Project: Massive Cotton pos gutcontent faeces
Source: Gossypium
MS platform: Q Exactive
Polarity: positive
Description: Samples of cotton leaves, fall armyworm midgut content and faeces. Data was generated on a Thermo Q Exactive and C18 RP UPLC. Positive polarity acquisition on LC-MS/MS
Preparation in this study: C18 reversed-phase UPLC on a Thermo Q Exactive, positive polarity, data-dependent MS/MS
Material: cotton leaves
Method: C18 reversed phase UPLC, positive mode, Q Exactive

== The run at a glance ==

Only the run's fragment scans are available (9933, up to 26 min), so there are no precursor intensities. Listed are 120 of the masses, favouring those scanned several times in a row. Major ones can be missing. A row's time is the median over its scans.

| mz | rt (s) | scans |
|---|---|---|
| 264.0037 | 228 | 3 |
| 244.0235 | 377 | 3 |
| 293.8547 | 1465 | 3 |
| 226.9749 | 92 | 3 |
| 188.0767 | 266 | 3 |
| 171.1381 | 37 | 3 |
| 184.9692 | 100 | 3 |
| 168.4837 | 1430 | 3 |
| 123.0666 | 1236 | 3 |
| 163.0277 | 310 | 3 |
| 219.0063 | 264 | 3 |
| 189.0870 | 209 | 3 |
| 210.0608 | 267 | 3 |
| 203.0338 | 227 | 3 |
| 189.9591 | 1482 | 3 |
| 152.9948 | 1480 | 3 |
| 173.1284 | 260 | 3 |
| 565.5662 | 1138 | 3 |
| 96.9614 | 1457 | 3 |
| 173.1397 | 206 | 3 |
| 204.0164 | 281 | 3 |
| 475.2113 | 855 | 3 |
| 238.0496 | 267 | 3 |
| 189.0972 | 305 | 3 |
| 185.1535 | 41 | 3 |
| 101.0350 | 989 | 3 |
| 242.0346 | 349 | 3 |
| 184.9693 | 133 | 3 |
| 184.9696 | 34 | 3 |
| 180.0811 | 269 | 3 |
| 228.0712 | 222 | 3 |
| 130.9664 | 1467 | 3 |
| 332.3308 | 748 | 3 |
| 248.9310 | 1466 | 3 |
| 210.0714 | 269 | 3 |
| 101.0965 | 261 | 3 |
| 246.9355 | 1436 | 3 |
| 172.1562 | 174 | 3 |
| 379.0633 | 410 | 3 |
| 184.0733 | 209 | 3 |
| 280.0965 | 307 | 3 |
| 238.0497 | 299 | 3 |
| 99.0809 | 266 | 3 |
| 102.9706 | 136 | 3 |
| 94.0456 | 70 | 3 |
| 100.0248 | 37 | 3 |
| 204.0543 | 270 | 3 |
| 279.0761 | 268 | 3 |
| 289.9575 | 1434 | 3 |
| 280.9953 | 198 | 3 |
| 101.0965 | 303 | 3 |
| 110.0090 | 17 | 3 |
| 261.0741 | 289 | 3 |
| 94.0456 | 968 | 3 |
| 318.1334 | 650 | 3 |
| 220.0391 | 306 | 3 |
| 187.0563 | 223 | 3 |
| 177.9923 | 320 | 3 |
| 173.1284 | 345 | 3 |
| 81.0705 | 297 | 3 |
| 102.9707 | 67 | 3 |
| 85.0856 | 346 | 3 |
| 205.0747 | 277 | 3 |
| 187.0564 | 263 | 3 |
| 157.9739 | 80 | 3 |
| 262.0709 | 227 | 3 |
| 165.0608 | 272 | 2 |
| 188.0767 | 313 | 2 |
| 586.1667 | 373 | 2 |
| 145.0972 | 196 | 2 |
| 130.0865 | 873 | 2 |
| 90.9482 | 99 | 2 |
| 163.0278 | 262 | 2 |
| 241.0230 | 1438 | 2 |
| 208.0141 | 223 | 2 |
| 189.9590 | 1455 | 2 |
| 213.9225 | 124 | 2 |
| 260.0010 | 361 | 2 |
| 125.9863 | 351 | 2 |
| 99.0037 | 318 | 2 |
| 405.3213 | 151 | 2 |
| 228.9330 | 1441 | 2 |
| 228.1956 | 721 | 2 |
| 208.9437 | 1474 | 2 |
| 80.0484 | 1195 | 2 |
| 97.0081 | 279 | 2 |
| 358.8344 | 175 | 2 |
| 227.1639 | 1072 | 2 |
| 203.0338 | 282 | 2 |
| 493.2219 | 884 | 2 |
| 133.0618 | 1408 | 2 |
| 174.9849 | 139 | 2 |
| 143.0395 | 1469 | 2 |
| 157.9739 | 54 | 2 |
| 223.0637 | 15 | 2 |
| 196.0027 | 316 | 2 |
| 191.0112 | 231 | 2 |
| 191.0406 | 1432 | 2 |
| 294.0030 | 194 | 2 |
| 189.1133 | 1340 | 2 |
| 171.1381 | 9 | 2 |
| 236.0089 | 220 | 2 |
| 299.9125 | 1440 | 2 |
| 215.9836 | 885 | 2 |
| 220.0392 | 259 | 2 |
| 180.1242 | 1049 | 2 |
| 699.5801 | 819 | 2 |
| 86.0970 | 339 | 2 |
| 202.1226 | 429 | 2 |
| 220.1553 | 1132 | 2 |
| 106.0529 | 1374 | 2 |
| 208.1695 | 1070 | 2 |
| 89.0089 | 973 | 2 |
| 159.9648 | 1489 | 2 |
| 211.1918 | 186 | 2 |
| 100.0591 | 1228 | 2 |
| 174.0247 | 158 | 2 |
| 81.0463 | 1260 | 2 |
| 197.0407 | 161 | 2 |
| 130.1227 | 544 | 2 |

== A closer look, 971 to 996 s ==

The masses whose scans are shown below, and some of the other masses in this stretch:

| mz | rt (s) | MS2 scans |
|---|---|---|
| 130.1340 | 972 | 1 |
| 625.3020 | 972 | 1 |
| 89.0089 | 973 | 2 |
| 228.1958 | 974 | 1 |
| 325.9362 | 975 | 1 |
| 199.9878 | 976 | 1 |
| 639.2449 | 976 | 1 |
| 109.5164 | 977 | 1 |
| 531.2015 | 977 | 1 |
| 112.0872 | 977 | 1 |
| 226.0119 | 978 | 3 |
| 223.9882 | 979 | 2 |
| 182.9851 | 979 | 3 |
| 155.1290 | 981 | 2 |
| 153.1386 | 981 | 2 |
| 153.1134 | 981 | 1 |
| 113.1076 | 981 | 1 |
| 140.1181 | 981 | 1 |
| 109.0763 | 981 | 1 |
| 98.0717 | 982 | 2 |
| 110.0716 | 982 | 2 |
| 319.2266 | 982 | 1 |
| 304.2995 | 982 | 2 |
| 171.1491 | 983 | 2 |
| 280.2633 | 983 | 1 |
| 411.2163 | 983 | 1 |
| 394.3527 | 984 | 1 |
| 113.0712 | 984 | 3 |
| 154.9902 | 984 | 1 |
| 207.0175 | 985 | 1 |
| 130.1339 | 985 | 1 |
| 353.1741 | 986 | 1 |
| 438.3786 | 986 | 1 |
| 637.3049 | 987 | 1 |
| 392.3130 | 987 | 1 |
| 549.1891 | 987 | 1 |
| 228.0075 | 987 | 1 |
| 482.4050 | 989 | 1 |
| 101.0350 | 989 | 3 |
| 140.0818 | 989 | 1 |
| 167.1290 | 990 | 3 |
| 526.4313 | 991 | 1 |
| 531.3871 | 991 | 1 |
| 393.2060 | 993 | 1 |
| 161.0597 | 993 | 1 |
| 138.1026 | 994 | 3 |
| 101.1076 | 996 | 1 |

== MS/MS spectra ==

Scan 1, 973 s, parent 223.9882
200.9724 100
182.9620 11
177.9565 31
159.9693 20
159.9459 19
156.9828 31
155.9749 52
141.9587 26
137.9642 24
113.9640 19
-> Reads as inorganic or metal-containing ion. (p = 0.80)

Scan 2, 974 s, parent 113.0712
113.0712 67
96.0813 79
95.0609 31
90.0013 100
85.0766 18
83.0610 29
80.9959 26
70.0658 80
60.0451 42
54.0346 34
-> C5H9N2O+; most likely C5H8N2O as [M+H]+. No structure assigned. (p = 0.73).
Annotated peaks:
- m/z 54.0346 C3H4N+ loss of C2H5NO
- m/z 60.0451 C2H6NO+ loss of C3H3N
- m/z 70.0658 C4H8N+ loss of HNCO
- m/z 83.0610 C4H7N2+ loss of CH2O
- m/z 85.0766 C4H9N2+ loss of CO
- m/z 95.0609 C5H7N2+ loss of H2O
- m/z 113.0712 C5H9N2O+ precursor
Ranked candidates for C5H8N2O [M+H]+:
- 3-(2-oxoethylamino)propanenitrile, N#CCCNCC=O, p=13%
- 2H-pyrimidin-1-ylmethanol, OCN1C=CC=NC1, p=9%
- none of these, p=78%

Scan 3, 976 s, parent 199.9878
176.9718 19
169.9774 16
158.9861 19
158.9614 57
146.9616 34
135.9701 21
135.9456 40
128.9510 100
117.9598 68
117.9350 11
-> Reads as inorganic or metal-containing ion. (p = 0.80)

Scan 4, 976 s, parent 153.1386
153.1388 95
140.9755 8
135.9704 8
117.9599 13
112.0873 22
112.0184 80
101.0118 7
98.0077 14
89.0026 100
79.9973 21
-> The ion is C9H17N2+. Another ion of the same compound would help confirm this. Much of the strong signal is not assigned to this ion.

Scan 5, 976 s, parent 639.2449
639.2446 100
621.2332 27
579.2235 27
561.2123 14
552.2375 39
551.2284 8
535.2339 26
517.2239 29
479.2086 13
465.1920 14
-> C35H35N4O8+; most likely C35H34N4O8 as [M+H]+. No structure assigned.

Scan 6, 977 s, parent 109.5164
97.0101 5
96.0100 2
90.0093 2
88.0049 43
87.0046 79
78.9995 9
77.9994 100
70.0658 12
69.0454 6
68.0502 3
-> No formula scored well. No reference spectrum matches.

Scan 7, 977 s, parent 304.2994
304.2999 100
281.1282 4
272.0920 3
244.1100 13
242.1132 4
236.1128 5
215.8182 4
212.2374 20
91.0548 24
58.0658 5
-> The ion is C21H38N+. (p = 1.00).
Annotated peaks:
- m/z 58.0658 C3H8N+
- m/z 91.0548 C7H7+
- m/z 212.2374 C14H30N+ loss of C7H8
- m/z 304.2999 C21H38N+ precursor

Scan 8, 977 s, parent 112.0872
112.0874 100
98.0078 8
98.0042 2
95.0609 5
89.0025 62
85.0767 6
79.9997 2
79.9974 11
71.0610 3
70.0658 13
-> The ion is C5H10N3+. This scan alone may not settle the call.

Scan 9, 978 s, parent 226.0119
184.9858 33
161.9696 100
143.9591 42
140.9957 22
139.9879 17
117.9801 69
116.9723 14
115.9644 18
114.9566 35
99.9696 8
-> Reads as inorganic or metal-containing ion. (p = 0.80)

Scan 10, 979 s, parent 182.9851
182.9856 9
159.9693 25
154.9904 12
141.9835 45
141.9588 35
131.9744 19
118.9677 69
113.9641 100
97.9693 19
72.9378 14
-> Reads as iron adduct ion (FeC5H7N2O2+). (p = 0.93)

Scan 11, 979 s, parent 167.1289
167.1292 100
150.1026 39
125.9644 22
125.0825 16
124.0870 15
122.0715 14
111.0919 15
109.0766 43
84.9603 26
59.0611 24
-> C8H15N4+; most likely C8H14N4 as [M+H]+. No structure assigned. (p = 0.73).
Annotated peaks:
- m/z 59.0611 C2H7N2+
- m/z 109.0766 C6H9N2+ loss of C2H6N2
- m/z 111.0919 C6H11N2+ loss of C2H4N2
- m/z 122.0715 C6H8N3+ loss of C2H7N
- m/z 124.0870 C6H10N3+ loss of C2H5N
- m/z 125.0825 C5H9N4+ loss of C3H6
- m/z 150.1026 C8H12N3+ loss of NH3
- m/z 167.1292 C8H15N4+ precursor

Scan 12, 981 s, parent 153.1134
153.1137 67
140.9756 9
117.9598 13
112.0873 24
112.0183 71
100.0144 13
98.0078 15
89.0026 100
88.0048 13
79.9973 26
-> Best ion formula, uncertain: C7H13N4+. Much of the strong signal is not assigned to this ion.

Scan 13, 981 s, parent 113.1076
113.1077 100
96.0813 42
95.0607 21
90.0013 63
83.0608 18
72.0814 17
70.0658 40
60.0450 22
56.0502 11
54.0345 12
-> C6H13N2+; most likely C6H12N2 as [M+H]+. No structure assigned. (p = 0.80).
Annotated peaks:
- m/z 54.0345 C3H4N+ loss of C3H9N
- m/z 56.0502 C3H6N+ loss of C3H7N
- m/z 70.0658 C4H8N+ loss of C2H5N
- m/z 72.0814 C4H10N+ loss of C2H3N
- m/z 83.0608 C4H7N2+ loss of C2H6
- m/z 96.0813 C6H10N+ loss of NH3
- m/z 113.1077 C6H13N2+ precursor
Ranked candidates for C6H14N2O [M+H-H2O]+:
- N-acetylputrescine, CC(=O)NCCCCN, p=14%
- none of these, p=86%

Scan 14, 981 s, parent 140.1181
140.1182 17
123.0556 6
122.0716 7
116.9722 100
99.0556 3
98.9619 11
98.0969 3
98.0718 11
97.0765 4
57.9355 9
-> Best ion formula, uncertain: C7H14N3+. Much of the strong signal is not assigned to this ion.

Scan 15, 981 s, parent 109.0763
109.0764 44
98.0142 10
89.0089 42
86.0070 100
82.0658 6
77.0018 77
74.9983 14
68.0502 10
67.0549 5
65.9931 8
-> The ion is C6H9N2+. Possibly formed in the source. Much of the strong signal is not assigned to this ion.

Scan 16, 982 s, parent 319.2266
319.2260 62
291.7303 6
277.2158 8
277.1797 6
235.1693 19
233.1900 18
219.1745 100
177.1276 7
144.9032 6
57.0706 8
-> Candidate ion formulas, none certain: C20H31O3+ 0.71. Under C20H31O3+: fragment formulas: 235.1693 C15H23O2+, 233.1900 C16H25O+, 219.1745 C15H23O+, 177.1276 C12H17O+, 57.0706 C4H9+. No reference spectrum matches.

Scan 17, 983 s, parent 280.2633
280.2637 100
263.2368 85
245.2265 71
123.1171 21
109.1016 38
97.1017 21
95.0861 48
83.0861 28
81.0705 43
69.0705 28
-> The ion is C18H34NO+. (p = 1.00).
Annotated peaks:
- m/z 69.0705 C5H9+
- m/z 81.0705 C6H9+
- m/z 83.0861 C6H11+
- m/z 95.0861 C7H11+
- m/z 97.1017 C7H13+
- m/z 109.1016 C8H13+
- m/z 123.1171 C9H15+
- m/z 245.2265 C18H29+ loss of H2O + NH3
- m/z 280.2637 C18H34NO+ precursor

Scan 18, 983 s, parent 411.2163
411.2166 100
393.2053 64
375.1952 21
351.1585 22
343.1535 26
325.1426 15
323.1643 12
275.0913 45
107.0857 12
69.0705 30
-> Best ion formula, uncertain: C25H31O5+.

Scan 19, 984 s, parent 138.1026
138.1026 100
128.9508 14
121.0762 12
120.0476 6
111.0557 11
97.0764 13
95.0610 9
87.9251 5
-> The ion is C7H12N3+.

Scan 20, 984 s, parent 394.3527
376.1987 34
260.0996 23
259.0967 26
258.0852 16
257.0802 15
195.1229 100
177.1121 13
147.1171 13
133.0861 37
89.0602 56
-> Best ion formula, uncertain: C21H48NO5+. (p = 0.67).
Annotated peaks:
- m/z 147.1171 C11H15+
- m/z 195.1229 C8H19O5+
Ranked candidates for C21H44O5 [M+NH4]+:
- 2-[2-[2-(2-tridecoxyethoxy)ethoxy]ethoxy]ethanol, CCCCCCCCCCCCCOCCOCCOCCOCCO, p=38%
- none of these, p=62%

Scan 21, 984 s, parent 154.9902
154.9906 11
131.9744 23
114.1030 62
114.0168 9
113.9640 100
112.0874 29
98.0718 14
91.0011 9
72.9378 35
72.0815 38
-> Reads as iron adduct ion (FeC4H7N2O+). This scan alone may not settle the call. (p = 0.92)

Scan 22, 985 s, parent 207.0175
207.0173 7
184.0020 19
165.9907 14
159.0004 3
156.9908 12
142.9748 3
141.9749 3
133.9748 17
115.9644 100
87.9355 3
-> Reads as inorganic or metal-containing ion. (p = 0.80)

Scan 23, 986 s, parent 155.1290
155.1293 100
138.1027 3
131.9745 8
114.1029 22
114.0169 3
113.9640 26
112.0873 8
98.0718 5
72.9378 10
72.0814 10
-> The ion is C7H15N4+.

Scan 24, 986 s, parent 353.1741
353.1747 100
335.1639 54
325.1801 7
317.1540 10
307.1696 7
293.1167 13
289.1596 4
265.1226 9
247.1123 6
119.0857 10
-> The ion is C22H25O4+.

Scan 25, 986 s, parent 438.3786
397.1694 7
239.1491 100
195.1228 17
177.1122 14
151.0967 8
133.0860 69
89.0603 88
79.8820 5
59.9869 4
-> C23H52NO6+; most likely C23H48O6 as [M+NH4]+. No structure assigned. (p = 0.88). Likely class: Organooxygen compounds.
Annotated peaks:
- m/z 151.0967 C6H15O4+
- m/z 195.1228 C8H19O5+
- m/z 239.1491 C10H23O6+
Ranked candidates for C23H48O6 [M+NH4]+:
- 2-[2-[2-[2-(2-tridecoxyethoxy)ethoxy]ethoxy]ethoxy]ethanol, CCCCCCCCCCCCCOCCOCCOCCOCCOCCO, p=20%
- CCCCCCCCCCCC(C)OCCOCCOCCOCCOCCO (in silico), p=11%
- none of these, p=69%

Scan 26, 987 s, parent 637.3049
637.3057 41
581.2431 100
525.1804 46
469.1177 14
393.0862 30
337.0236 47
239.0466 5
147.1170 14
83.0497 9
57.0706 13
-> [M+H]+ of C33H50O8P2; best candidate, uncertain: CC(C)(C)c1ccc(OP2(=O)OCC3(CO2)COP(=O)(Oc2ccc(C(C)(C)C)cc2C(C)(C)C)OC3)c(C(C)(C)C)c1. (p = 0.65). Likely class: Organic phosphoric acids and derivatives.
Annotated peaks:
- m/z 57.0706 C4H9+
- m/z 83.0497 C5H7O+
- m/z 147.1170 C11H15+
- m/z 469.1177 C21H27O8P2+
- m/z 525.1804 C25H35O8P2+
- m/z 581.2431 C29H43O8P2+ loss of C4H8
- m/z 637.3057 C33H51O8P2+ precursor
Ranked candidates for C33H50O8P2 [M+H]+:
- CC(C)(C)c1ccc(OP2(=O)OCC3(CO2)COP(=O)(Oc2ccc(C(C)(C)C)cc2C(C)(C)C)OC3)c(C(C)(C)C)c1, p=65%
- none of these, p=35%

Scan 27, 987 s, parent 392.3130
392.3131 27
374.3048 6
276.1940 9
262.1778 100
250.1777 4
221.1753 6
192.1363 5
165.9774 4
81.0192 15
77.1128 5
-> Candidate ion formulas, none certain: C19H42N3O5+ 0.20. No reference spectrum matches.

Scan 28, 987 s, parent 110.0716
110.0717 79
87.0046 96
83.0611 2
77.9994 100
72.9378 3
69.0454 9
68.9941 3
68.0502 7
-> The ion is C5H8N3+. This scan alone may not settle the call. Much of the strong signal is not assigned to this ion.

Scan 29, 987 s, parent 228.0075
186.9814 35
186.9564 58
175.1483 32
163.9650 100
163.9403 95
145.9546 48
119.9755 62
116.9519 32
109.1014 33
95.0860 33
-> Reads as inorganic or metal-containing ion. (p = 0.80)

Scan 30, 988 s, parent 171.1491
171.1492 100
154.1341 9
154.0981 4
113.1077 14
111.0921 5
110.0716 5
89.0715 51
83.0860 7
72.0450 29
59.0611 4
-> [M+H]+ of C9H18N2O; best candidate, uncertain: 3-Cyclohexyl-1,1-dimethylurea, CN(C)C(=O)NC1CCCCC1. (p = 0.66).
Annotated peaks:
- m/z 59.0611 C2H7N2+
- m/z 72.0450 C3H6NO+ loss of C6H13N
- m/z 83.0860 C6H11+ loss of C3H8N2O
- m/z 89.0715 C3H9N2O+ loss of C6H10
- m/z 111.0921 C6H11N2+ loss of C3H8O
- m/z 113.1077 C6H13N2+ loss of C3H6O
- m/z 171.1492 C9H19N2O+ precursor
Ranked candidates for C9H18N2O [M+H]+:
- 3-Cyclohexyl-1,1-dimethylurea, CN(C)C(=O)NC1CCCCC1, p=66%
- none of these, p=34%

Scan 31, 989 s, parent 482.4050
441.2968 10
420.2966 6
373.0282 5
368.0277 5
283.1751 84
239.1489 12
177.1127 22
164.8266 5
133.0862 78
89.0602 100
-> C25H56NO7+; most likely C25H52O7 as [M+NH4]+. No structure assigned. (p = 0.87). Likely class: Organooxygen compounds.
Annotated peaks:
- m/z 239.1489 C10H23O6+
Ranked candidates for C25H52O7 [M+NH4]+:
- CCCCCCCCCCCCCOCCOCCOCCOCCOCCOCCO, p=27%
- CCCCCCCCCCCC(C)OCCOCCOCCOCCOCCOCCO (in silico), p=8%
- none of these, p=65%

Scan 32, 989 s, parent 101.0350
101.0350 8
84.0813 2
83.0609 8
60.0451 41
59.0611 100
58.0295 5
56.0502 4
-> No formula scored well. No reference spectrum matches.

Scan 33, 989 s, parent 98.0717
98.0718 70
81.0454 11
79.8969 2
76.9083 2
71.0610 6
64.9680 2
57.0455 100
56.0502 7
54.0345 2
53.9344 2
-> Mass differences fit NH3 to 81.0454. Low-mass fragments fit 81.0454 C4H5N2+, 71.0610 C3H7N2+, 57.0455 C2H5N2+, 56.0502 C3H6N+. No formula scored well. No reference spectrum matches.

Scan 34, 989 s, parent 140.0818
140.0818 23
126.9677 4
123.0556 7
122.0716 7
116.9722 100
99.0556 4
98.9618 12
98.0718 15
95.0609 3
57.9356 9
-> C6H10N3O+; most likely C6H9N3O as [M+H]+. No structure assigned. Much of the strong signal is not assigned to this ion.

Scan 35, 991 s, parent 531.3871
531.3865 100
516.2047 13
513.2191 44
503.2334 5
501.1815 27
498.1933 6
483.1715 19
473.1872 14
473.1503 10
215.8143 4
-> The ion is C27H56NaO8+. Another ion of the same compound would help confirm this.

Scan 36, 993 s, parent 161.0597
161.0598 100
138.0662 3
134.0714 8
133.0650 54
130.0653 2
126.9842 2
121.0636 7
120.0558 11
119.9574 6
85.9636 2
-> The ion is C10H9O2+. Another ion of the same compound would help confirm this. (p = 0.96).
Annotated peaks:
- m/z 133.0650 C9H9O+ loss of CO
- m/z 161.0598 C10H9O2+ precursor

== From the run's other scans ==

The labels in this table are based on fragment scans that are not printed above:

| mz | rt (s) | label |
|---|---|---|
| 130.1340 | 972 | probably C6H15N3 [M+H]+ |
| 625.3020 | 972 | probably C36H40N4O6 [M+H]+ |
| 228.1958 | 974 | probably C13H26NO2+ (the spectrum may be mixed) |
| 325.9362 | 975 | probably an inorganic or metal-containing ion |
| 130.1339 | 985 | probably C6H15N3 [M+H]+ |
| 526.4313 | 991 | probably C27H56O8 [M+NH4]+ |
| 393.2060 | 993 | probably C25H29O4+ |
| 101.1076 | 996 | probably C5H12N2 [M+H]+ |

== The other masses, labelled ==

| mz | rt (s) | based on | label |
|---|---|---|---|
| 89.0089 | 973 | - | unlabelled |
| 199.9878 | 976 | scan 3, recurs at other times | probably an inorganic or metal-containing ion (perhaps background, or a peak's tail) |
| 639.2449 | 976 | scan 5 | probably C35H34N4O8 [M+H]+ |
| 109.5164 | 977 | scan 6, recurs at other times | unlabelled (perhaps background, or a peak's tail) |
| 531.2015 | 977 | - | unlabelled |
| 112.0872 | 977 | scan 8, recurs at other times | probably C5H10N3+ (perhaps background, or a peak's tail) |
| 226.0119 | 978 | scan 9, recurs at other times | probably an inorganic or metal-containing ion (perhaps background, or a peak's tail) |
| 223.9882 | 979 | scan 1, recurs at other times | probably an inorganic or metal-containing ion (perhaps background, or a peak's tail) |
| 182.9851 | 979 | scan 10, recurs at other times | probably an iron adduct ion (perhaps background, or a peak's tail) |
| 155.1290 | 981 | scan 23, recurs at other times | probably C7H15N4+ (perhaps background, or a peak's tail) |
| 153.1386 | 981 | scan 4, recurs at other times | probably C9H17N2+ (the spectrum may be mixed) (perhaps background, or a peak's tail) |
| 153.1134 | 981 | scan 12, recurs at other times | tentatively C7H13N4+ (the spectrum may be mixed) (perhaps background, or a peak's tail) |
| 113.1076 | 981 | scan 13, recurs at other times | probably C6H12N2 [M+H]+ (perhaps background, or a peak's tail) |
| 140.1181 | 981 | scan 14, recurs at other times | tentatively C7H14N3+ (the spectrum may be mixed) (perhaps background, or a peak's tail) |
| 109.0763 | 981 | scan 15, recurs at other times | probably C6H9N2+ (the spectrum may be mixed) (perhaps background, or a peak's tail) |
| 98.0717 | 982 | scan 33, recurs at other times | unlabelled (perhaps background, or a peak's tail) |
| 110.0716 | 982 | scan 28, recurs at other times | probably C5H8N3+ (the spectrum may be mixed) (perhaps background, or a peak's tail) |
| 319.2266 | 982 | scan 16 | unlabelled |
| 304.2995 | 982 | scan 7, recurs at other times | C21H38N+ (perhaps background, or a peak's tail) |
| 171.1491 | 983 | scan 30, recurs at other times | tentatively 3-Cyclohexyl-1,1-dimethylurea, C9H18N2O [M+H]+ (perhaps background, or a peak's tail) |
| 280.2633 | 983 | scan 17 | C18H34NO+ |
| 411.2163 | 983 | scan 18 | tentatively C25H31O5+ |
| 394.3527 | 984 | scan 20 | tentatively C21H48NO5+ |
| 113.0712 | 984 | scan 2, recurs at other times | probably C5H8N2O [M+H]+ (perhaps background, or a peak's tail) |
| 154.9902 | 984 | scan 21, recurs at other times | probably an iron adduct ion (perhaps background, or a peak's tail) |
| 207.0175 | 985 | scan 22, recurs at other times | probably an inorganic or metal-containing ion (perhaps background, or a peak's tail) |
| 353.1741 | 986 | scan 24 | probably C22H25O4+ |
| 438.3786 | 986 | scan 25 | probably C23H48O6 [M+NH4]+ |
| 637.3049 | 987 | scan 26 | tentatively CC(C)(C)c1ccc(OP2(=O)OCC3(CO2)COP(=O)(Oc2ccc(C(C)(C)C)cc2C(C)(C)C)OC3)c(C(C)(C)C)c1, C33H50O8P2 [M+H]+, usually a lab contaminant |
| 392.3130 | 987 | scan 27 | unlabelled |
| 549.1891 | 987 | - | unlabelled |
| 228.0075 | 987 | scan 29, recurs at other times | probably an inorganic or metal-containing ion (perhaps background, or a peak's tail) |
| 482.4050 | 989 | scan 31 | probably C25H52O7 [M+NH4]+ |
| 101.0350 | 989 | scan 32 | unlabelled |
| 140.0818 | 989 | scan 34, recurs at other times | probably C6H9N3O [M+H]+ (the spectrum may be mixed) (perhaps background, or a peak's tail) |
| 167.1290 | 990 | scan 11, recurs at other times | probably C8H14N4 [M+H]+ (perhaps background, or a peak's tail) |
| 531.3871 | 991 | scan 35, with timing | probably [M+Na]+ of the molecule that gives 526.4313 (C27H56O8) |
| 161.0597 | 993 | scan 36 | probably C10H9O2+ |
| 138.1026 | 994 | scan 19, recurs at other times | probably C7H12N3+ (perhaps background, or a peak's tail) |

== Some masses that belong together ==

- At 991 s, 2 masses probably come from one molecule, C27H56O8: 526.4313 [M+NH4]+ and 531.3871 [M+Na]+.